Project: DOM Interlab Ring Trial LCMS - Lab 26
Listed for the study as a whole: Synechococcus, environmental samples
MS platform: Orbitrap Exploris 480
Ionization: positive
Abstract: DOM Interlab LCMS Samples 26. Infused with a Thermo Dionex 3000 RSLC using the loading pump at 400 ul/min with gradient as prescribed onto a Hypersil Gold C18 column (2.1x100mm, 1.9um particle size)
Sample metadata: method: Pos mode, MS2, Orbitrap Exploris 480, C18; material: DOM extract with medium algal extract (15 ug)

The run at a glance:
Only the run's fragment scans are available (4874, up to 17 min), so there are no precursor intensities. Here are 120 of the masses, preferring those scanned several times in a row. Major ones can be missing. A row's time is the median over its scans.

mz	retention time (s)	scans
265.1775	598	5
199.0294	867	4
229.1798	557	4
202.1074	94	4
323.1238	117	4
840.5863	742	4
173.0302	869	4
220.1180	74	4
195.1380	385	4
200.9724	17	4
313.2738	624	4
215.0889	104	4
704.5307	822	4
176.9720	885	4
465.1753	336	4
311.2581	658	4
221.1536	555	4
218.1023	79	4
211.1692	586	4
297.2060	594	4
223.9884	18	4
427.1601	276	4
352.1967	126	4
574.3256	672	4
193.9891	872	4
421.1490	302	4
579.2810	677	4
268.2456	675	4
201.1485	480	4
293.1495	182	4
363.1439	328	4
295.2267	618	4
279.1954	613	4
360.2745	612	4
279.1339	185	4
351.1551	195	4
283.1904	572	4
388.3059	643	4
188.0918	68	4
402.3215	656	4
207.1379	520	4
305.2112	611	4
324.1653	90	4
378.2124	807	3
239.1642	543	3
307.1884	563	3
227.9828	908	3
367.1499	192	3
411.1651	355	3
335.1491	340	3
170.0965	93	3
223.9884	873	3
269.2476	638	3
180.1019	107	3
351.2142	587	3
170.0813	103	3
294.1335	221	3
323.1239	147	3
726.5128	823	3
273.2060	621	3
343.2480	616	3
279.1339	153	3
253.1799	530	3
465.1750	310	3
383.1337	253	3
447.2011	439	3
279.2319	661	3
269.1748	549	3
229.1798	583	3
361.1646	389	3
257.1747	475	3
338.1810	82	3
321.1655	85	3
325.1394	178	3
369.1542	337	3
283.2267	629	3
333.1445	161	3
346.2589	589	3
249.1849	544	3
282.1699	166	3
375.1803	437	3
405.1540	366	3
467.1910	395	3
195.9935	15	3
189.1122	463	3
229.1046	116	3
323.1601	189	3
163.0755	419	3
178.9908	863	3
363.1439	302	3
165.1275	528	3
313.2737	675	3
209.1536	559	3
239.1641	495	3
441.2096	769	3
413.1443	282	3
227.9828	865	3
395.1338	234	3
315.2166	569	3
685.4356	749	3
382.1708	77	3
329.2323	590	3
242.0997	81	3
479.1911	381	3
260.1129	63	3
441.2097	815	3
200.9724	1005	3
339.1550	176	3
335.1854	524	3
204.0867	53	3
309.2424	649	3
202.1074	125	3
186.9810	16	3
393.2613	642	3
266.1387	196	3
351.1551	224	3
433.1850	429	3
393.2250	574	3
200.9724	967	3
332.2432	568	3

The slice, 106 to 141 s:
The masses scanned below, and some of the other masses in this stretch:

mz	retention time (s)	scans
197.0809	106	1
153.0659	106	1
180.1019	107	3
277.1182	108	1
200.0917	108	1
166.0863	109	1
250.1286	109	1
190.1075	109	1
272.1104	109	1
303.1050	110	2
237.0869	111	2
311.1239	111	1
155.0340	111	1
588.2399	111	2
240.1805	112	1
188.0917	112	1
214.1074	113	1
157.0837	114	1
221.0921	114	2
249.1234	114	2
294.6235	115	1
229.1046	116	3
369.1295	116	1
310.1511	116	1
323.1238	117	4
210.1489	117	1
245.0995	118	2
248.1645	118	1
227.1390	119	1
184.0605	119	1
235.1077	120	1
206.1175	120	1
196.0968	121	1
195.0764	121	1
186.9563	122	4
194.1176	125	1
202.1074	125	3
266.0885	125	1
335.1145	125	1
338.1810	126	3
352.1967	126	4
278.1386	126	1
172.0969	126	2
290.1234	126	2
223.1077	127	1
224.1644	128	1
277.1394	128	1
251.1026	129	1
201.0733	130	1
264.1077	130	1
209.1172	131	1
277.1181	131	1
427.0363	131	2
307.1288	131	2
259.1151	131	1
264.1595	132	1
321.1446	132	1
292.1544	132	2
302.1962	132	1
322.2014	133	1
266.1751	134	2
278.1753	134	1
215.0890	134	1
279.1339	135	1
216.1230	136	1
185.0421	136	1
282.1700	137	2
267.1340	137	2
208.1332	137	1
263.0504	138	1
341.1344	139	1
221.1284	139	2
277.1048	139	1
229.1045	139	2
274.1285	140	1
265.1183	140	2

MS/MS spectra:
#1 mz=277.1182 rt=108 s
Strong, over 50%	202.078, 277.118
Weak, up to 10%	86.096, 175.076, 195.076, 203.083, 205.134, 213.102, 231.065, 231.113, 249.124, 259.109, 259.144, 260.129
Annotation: Best ion formula, uncertain: C14H17N2O4+.

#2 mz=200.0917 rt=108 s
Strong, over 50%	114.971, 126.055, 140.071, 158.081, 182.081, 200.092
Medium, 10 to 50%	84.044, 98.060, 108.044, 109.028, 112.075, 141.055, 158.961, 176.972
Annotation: [M+H-H2O]+ of C9H15NO5; a weak lead is COC1C2COC(O2)C(NC(C)=O)C1O or something close to it.
Peaks: m/z 84.044 C4H6NO+ (loss of C5H8O3); m/z 98.060 C5H8NO+ (loss of C4H6O3); m/z 108.044 C6H6NO+ (loss of C3H8O3); m/z 109.028 C6H5O2+ (loss of C3H9NO2); m/z 112.075 C6H10NO+ (loss of C3H4O3); m/z 126.055 C6H8NO2+ (loss of C3H6O2); m/z 140.071 C7H10NO2+ (loss of C2H4O2); m/z 141.055 C7H9O3+ (loss of C2H5NO); m/z 158.081 C7H12NO3+ (loss of C2H2O); m/z 182.081 C9H12NO3+ (loss of H2O); m/z 200.092 precursor

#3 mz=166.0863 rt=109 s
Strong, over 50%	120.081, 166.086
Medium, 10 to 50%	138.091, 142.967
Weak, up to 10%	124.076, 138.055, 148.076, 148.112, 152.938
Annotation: Tentatively Phenylalanine, NC(Cc1ccccc1)C(=O)O (C9H11NO2, [M+H]+).
Peaks: m/z 120.081 C8H10N+ (loss of CH2O2); m/z 124.076 C7H10NO+ (loss of C2H2O); m/z 138.055 C7H8NO2+ (loss of C2H4); m/z 138.091 C8H12NO+ (loss of CO); m/z 148.076 C9H10NO+ (loss of H2O); m/z 166.086 precursor
Chance of each structure for C9H11NO2 [M+H]+: Phenylalanine, NC(Cc1ccccc1)C(=O)O (0.58); not listed (0.42)

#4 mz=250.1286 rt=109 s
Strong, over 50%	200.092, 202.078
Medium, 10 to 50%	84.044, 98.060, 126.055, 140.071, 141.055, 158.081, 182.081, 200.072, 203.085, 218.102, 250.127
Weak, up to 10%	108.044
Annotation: Likely formula C10H19NO6 ([M+H]+, ion C10H20NO6+).
Peaks: m/z 84.044 C4H6NO+ (loss of C6H14O5); m/z 98.060 C5H8NO+ (loss of C5H12O5); m/z 108.044 C6H6NO+; m/z 126.055 C6H8NO2+; m/z 140.071 C7H10NO2+; m/z 141.055 C7H9O3+; m/z 158.081 C7H12NO3+ (loss of C3H8O3); m/z 182.081 C9H12NO3+; m/z 200.092 C9H14NO4+; m/z 218.102 C9H16NO5+ (loss of CH4O); m/z 250.127 precursor
Chance of each structure for C10H19NO6 [M+H]+: COCC1OC(OC)C(NC(C)=O)C(O)C1O (0.08); COC1OC(CO)C(OC)C(O)C1NC(C)=O (0.07); not listed (0.85)

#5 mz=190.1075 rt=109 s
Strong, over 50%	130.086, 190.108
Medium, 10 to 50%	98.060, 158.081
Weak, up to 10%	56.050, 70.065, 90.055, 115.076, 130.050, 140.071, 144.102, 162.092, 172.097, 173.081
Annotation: Ion formula C8H16NO4+; adduct and structure open.
Peaks: m/z 98.060 C5H8NO+ (loss of C3H8O3); m/z 130.050 C5H8NO3+ (loss of C3H8O); m/z 130.086 C6H12NO2+ (loss of C2H4O2); m/z 158.081 C7H12NO3+ (loss of CH4O); m/z 172.097 C8H14NO3+ (loss of H2O); m/z 173.081 C8H13O4+ (loss of NH3); m/z 190.108 precursor

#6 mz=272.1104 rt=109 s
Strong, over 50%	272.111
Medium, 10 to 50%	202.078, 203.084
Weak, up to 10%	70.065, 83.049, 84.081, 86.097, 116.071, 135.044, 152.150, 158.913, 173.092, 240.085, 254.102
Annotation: Elutes with scan 4, and the two masses fit one molecule, C10H19NO6, as [M+H]+ there and [M+Na]+ here. The ion is then C10H19NNaO6+.

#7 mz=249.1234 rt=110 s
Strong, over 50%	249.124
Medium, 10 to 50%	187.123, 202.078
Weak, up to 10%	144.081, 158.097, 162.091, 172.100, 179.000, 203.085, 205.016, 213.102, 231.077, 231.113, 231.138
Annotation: Best ion formula, uncertain: C13H17N2O3+.
Peaks: m/z 144.081 C10H10N+ (loss of C3H7NO3); m/z 158.097 C11H12N+ (loss of C2H5NO3); m/z 162.091 C10H12NO+ (loss of C3H5NO2); m/z 187.123 C12H15N2+ (loss of CH2O3); m/z 213.102 C13H13N2O+ (loss of 2 H2O); m/z 231.113 C13H15N2O2+ (loss of H2O); m/z 249.124 precursor

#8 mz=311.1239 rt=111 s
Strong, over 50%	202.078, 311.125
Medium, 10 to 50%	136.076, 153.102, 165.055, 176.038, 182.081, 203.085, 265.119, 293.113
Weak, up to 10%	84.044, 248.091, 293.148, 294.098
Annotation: Ion formula C14H19N2O6+; adduct and structure open.
Peaks: m/z 84.044 C4H6NO+; m/z 136.076 C8H10NO+ (loss of C6H9NO5); m/z 153.102 C8H13N2O+ (loss of C6H6O5); m/z 165.055 C9H9O3+ (loss of C5H10N2O3); m/z 182.081 C9H12NO3+ (loss of C5H7NO3); m/z 248.091 C13H14NO4+ (loss of CH5NO2); m/z 265.119 C13H17N2O4+ (loss of CH2O2); m/z 293.113 C14H17N2O5+ (loss of H2O); m/z 311.125 precursor

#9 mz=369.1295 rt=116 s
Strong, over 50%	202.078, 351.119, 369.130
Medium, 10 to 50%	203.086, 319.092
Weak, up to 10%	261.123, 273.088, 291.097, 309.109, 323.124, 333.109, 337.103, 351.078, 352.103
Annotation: C16H21N2O8+ fits the precursor's mass; [M+H]+ of C16H20N2O8. Structure not assigned.
Peaks: m/z 261.123 C14H17N2O3+ (loss of C2H4O5); m/z 273.088 C14H13N2O4+; m/z 291.097 C14H15N2O5+ (loss of C2H6O3); m/z 309.109 C14H17N2O6+ (loss of C2H4O2); m/z 319.092 C15H15N2O6+; m/z 323.124 C15H19N2O6+ (loss of CH2O2); m/z 333.109 C16H17N2O6+ (loss of 2 H2O); m/z 337.103 C15H17N2O7+ (loss of CH4O); m/z 351.119 C16H19N2O7+ (loss of H2O); m/z 352.103 C16H18NO8+ (loss of NH3); m/z 369.130 precursor

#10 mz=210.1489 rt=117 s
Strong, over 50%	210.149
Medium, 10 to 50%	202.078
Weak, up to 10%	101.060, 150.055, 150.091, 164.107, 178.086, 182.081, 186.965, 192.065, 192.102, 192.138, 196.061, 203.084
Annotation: Best ion formula, uncertain: C12H20NO2+.

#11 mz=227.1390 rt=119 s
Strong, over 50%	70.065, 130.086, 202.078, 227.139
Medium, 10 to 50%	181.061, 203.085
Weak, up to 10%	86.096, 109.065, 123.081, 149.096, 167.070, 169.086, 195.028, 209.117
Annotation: Likely formula C11H18N2O3 ([M+H]+, ion C11H19N2O3+).
Peaks: m/z 70.065 C4H8N+ (loss of C7H11NO3); m/z 86.096 C5H12N+ (loss of C6H7NO3); m/z 109.065 C7H9O+ (loss of C4H10N2O2); m/z 123.081 C8H11O+ (loss of C3H8N2O2); m/z 130.086 C6H12NO2+ (loss of C5H7NO); m/z 167.070 C9H11O3+ (loss of C2H8N2); m/z 169.086 C9H13O3+ (loss of C2H6N2); m/z 227.139 precursor

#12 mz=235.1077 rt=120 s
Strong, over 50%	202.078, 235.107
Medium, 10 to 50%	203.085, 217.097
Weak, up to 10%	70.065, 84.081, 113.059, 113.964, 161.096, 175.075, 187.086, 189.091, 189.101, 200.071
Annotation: Likely formula C12H14N2O3 ([M+H]+, ion C12H15N2O3+).

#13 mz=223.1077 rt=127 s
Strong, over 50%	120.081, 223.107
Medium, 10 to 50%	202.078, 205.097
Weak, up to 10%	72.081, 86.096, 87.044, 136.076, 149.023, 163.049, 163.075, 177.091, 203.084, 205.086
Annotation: Likely formula C11H14N2O3 ([M+H]+, ion C11H15N2O3+).
Peaks: m/z 72.081 C4H10N+ (loss of C7H5NO3); m/z 86.096 C5H12N+ (loss of C6H3NO3); m/z 87.044 C4H7O2+ (loss of C7H8N2O); m/z 120.081 C8H10N+ (loss of C3H5NO3); m/z 136.076 C8H10NO+ (loss of C3H5NO2); m/z 149.023 C8H5O3+ (loss of C3H10N2); m/z 163.075 C10H11O2+ (loss of CH4N2O); m/z 205.097 C11H13N2O2+ (loss of H2O); m/z 223.107 precursor

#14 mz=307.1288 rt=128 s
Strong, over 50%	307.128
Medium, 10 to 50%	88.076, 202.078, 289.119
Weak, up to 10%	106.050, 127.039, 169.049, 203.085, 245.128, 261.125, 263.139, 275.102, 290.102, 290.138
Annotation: Best ion formula, uncertain: C15H19N2O5+.

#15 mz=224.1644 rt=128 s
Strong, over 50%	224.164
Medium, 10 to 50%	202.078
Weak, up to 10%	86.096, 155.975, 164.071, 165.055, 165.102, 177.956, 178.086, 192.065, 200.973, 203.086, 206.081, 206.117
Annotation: Best ion formula, uncertain: C13H22NO2+. This spectrum alone may not be enough to confirm it.

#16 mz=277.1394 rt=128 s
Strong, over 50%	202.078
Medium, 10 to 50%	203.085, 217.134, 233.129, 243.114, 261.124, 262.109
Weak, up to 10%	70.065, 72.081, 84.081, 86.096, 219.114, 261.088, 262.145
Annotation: By mass alone: 86.096 C5H12N+, 84.081 C5H10N+, 72.081 C4H10N+, 70.065 C4H8N+. No formula scored well. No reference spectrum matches.

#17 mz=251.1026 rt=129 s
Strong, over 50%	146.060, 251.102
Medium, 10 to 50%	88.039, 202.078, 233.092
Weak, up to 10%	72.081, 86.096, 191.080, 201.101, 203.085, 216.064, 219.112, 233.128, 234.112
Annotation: Likely formula C12H14N2O4 ([M+H]+, ion C12H15N2O4+).
Peaks: m/z 88.039 C3H6NO2+ (loss of C9H9NO2); m/z 146.060 C9H8NO+ (loss of C3H7NO3); m/z 233.092 C12H13N2O3+ (loss of H2O); m/z 251.102 precursor
Chance of each structure for C12H14N2O4 [M+H]+: COC(=O)C(N)CC1(O)C(=O)Nc2ccccc21 (in silico) (0.10); not listed (0.90)

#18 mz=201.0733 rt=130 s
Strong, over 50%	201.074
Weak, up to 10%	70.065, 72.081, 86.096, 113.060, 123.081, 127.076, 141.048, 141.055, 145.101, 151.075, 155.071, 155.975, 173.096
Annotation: By mass alone: 70.065 C4H8N+. No formula scored well. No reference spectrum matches.

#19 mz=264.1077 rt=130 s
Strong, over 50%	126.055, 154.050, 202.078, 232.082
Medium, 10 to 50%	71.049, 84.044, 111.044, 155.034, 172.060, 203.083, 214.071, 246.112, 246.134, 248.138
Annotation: Best ion formula, uncertain: C10H18NO7+.
Peaks: m/z 71.049 C4H7O+ (loss of C6H11NO6); m/z 84.044 C4H6NO+ (loss of C6H12O6); m/z 111.044 C6H7O2+ (loss of C4H11NO5); m/z 126.055 C6H8NO2+ (loss of C4H10O5); m/z 154.050 C7H8NO3+; m/z 155.034 C7H7O4+; m/z 172.060 C7H10NO4+ (loss of C3H8O3); m/z 214.071 C9H12NO5+; m/z 232.082 C9H14NO6+ (loss of CH4O)

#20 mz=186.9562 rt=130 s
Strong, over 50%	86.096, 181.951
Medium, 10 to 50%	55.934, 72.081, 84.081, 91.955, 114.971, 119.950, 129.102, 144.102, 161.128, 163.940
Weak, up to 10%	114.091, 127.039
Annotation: Likely inorganic or metal-containing ion. This scan alone may not settle the call.

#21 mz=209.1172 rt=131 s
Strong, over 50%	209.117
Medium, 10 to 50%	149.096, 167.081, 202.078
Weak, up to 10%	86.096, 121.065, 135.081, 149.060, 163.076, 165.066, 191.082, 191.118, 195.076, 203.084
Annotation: Likely formula C12H16O3 ([M+H]+, ion C12H17O3+).

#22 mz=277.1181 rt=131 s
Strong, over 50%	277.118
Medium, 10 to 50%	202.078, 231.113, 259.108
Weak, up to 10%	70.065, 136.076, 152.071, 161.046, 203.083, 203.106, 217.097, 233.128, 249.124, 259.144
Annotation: Best ion formula, uncertain: C14H17N2O4+.
Peaks: m/z 70.065 C4H8N+; m/z 136.076 C8H10NO+ (loss of C6H7NO3); m/z 152.071 C8H10NO2+ (loss of C6H7NO2); m/z 203.106 C13H15O2+ (loss of CH2N2O2); m/z 217.097 C12H13N2O2+ (loss of C2H4O2); m/z 231.113 C13H15N2O2+ (loss of CH2O2); m/z 233.128 C13H17N2O2+ (loss of CO2); m/z 249.124 C13H17N2O3+ (loss of CO); m/z 259.108 C14H15N2O3+ (loss of H2O); m/z 277.118 precursor

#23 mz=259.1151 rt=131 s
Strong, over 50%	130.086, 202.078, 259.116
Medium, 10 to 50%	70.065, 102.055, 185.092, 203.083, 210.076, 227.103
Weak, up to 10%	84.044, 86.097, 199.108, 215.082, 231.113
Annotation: By mass alone: 130.086 C6H12NO2+, 102.055 C4H8NO2+, 86.097 C5H12N+, 70.065 C4H8N+. No formula scored well. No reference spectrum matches.

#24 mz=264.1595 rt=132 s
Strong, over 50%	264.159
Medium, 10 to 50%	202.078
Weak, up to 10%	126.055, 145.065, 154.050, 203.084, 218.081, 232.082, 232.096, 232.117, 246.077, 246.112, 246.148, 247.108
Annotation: Best ion formula, uncertain: C15H22NO3+.

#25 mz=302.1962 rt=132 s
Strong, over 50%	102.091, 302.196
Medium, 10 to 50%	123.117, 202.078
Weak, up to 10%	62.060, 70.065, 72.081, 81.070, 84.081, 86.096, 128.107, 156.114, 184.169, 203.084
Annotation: Tentatively CC1(C)CC(OC(=O)CCC(=O)O)CC(C)(C)N1CCO (C15H27NO5, [M+H]+).
Peaks: m/z 62.060 C2H8NO+; m/z 81.070 C6H9+; m/z 86.096 C5H12N+; m/z 102.091 C5H12NO+; m/z 123.117 C9H15+ (loss of C6H13NO5); m/z 128.107 C7H14NO+ (loss of C8H14O4); m/z 302.196 precursor
Chance of each structure for C15H27NO5 [M+H]+: CC1(C)CC(OC(=O)CCC(=O)O)CC(C)(C)N1CCO (0.63); CC1(C)CC(O)CC(C)(C)N1CCOC(=O)CCC(=O)O (0.05); CCON1C(C)(C)CC(OC(=O)CCC(=O)O)CC1(C)C (0.04); CC(O)N1C(C)(C)CC(OC(=O)CCC(=O)O)CC1(C)C (0.03); not listed (0.25)

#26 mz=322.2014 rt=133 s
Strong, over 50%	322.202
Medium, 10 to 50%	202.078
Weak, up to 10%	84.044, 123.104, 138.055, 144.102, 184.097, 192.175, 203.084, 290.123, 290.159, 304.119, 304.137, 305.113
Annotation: By mass alone: 144.102 C7H14NO2+, 138.055 C7H8NO2+, 84.044 C4H6NO+. No formula scored well. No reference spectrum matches.

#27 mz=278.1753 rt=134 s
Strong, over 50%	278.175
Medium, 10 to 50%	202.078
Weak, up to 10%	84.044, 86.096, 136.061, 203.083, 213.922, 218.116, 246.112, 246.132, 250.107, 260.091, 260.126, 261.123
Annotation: By mass alone: 86.096 C5H12N+, 84.044 C4H6NO+. No formula scored well. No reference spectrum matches.

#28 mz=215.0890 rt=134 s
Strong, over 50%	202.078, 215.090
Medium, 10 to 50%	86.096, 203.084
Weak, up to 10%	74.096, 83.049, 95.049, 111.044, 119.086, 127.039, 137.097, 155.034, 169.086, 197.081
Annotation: No formula scored well. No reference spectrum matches.

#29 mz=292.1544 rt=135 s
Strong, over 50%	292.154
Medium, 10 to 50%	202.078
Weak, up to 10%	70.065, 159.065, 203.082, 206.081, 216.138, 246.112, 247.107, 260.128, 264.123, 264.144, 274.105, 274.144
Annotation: Likely formula C16H21NO4 ([M+H]+, ion C16H22NO4+). This scan alone may not settle the call.
Peaks: m/z 70.065 C4H8N+; m/z 159.065 C7H11O4+ (loss of C9H11N); m/z 206.081 C11H12NO3+ (loss of C5H10O); m/z 216.138 C14H18NO+ (loss of C2H4O3); m/z 246.112 C14H16NO3+ (loss of C2H6O); m/z 260.128 C15H18NO3+ (loss of CH4O); m/z 264.123 C14H18NO4+ (loss of C2H4); m/z 274.144 C16H20NO3+ (loss of H2O); m/z 292.154 precursor
Chance of each structure for C16H21NO4 [M+H]+: O=C1CC2CC3C(=O)C4(O)N5CCCC13C4(C2)C(O)CC5 (0.07); O=C1C=C2C(O)(CCCN3CCC4=CCC(O)CC423)CO1 (0.04); not listed (0.89)

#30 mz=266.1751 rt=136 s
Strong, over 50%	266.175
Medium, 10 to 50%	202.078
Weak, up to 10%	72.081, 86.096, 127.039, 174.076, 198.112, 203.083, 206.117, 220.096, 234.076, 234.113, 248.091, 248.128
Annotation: Best ion formula, uncertain: C15H24NO3+. This spectrum alone may not be enough to confirm it.

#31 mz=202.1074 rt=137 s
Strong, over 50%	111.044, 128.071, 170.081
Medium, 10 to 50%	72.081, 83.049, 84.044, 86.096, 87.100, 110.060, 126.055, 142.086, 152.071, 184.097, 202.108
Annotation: Ion formula C9H16NO4+; adduct and structure open.
Peaks: m/z 72.081 C4H10N+ (loss of C5H6O4); m/z 83.049 C5H7O+ (loss of C4H9NO3); m/z 84.044 C4H6NO+ (loss of C5H10O3); m/z 86.096 C5H12N+ (loss of C4H4O4); m/z 110.060 C6H8NO+ (loss of C3H8O3); m/z 111.044 C6H7O2+ (loss of C3H9NO2); m/z 126.055 C6H8NO2+ (loss of C3H8O2); m/z 128.071 C6H10NO2+ (loss of C3H6O2); m/z 142.086 C7H12NO2+ (loss of C2H4O2); m/z 152.071 C8H10NO2+; m/z 170.081 C8H12NO3+ (loss of CH4O); m/z 184.097 C9H14NO3+ (loss of H2O); m/z 202.108 precursor

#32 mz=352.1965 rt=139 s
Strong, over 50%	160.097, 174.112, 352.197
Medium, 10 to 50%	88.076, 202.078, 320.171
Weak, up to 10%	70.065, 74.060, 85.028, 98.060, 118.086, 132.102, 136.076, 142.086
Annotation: Likely formula C15H29NO8 ([M+H]+, ion C15H30NO8+). Likely class: Organooxygen compounds.
Peaks: m/z 70.065 C4H8N+; m/z 74.060 C3H8NO+; m/z 85.028 C4H5O2+; m/z 88.076 C4H10NO+; m/z 98.060 C5H8NO+; m/z 118.086 C5H12NO2+; m/z 132.102 C6H14NO2+; m/z 136.076 C8H10NO+; m/z 142.086 C7H12NO2+; m/z 160.097 C7H14NO3+ (loss of C8H16O5); m/z 174.112 C8H16NO3+ (loss of C7H14O5); m/z 320.171 C14H26NO7+ (loss of CH4O); m/z 352.197 precursor

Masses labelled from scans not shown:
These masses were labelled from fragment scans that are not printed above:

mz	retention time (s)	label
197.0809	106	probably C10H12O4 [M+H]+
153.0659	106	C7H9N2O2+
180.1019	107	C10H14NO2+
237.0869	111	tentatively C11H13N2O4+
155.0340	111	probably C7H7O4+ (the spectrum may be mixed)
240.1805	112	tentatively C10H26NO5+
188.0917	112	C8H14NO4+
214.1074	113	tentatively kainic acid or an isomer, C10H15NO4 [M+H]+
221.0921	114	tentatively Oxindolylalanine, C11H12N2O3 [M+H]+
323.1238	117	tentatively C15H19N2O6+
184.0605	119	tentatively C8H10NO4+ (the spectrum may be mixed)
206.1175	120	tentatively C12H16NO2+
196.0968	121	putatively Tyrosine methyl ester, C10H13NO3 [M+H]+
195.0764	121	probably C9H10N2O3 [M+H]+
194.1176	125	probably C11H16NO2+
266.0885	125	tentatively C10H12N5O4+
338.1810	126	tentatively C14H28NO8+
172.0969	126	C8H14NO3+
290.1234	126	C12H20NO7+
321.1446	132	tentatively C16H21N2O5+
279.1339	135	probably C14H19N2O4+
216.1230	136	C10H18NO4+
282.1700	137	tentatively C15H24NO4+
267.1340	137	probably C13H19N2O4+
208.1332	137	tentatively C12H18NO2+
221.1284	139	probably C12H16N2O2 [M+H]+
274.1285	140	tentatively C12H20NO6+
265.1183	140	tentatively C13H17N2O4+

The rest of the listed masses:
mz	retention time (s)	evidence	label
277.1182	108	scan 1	tentatively C14H17N2O4+
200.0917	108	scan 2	tentatively COC1C2COC(O2)C(NC(C)=O)C1O or an isomer, C9H15NO5 [M+H-H2O]+
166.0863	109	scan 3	tentatively Phenylalanine, C9H11NO2 [M+H]+
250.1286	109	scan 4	probably C10H19NO6 [M+H]+
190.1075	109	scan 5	C8H16NO4+
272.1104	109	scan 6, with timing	probably [M+Na]+ of the molecule that gives 250.1286 (C10H19NO6)
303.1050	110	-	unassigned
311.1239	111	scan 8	C14H19N2O6+
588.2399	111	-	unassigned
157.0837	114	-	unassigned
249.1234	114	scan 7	tentatively C13H17N2O3+
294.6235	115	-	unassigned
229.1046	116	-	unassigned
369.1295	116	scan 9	probably C16H20N2O8 [M+H]+
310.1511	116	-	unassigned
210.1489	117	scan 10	tentatively C12H20NO2+
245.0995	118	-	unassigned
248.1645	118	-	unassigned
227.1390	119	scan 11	probably C11H18N2O3 [M+H]+
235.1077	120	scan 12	probably C12H14N2O3 [M+H]+
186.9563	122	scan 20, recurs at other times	probably an inorganic or metal-containing ion (perhaps background, or a peak's tail)
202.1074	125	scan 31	C9H16NO4+
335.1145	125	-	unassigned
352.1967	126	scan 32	probably C15H29NO8 [M+H]+
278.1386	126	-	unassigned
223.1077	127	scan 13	probably C11H14N2O3 [M+H]+
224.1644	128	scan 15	tentatively C13H22NO2+
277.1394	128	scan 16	unassigned
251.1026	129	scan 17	probably C12H14N2O4 [M+H]+
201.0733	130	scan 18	unassigned
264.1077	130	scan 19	tentatively C10H18NO7+
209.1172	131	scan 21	probably C12H16O3 [M+H]+
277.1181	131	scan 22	tentatively C14H17N2O4+
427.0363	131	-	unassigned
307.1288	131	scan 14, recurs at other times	tentatively C15H19N2O5+ (perhaps background, or a peak's tail)
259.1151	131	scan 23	unassigned
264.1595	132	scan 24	tentatively C15H22NO3+
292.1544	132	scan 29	probably C16H21NO4 [M+H]+
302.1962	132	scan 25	tentatively CC1(C)CC(OC(=O)CCC(=O)O)CC(C)(C)N1CCO, C15H27NO5 [M+H]+, usually a lab contaminant
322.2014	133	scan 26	unassigned
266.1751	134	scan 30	tentatively C15H24NO3+
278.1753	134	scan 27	unassigned
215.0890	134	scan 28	unassigned
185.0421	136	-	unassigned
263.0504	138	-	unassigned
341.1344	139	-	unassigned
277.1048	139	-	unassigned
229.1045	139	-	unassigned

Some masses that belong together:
- At 109 s, 2 masses probably come from one molecule, C10H19NO6: 250.1286 [M+H]+ and 272.1104 [M+Na]+.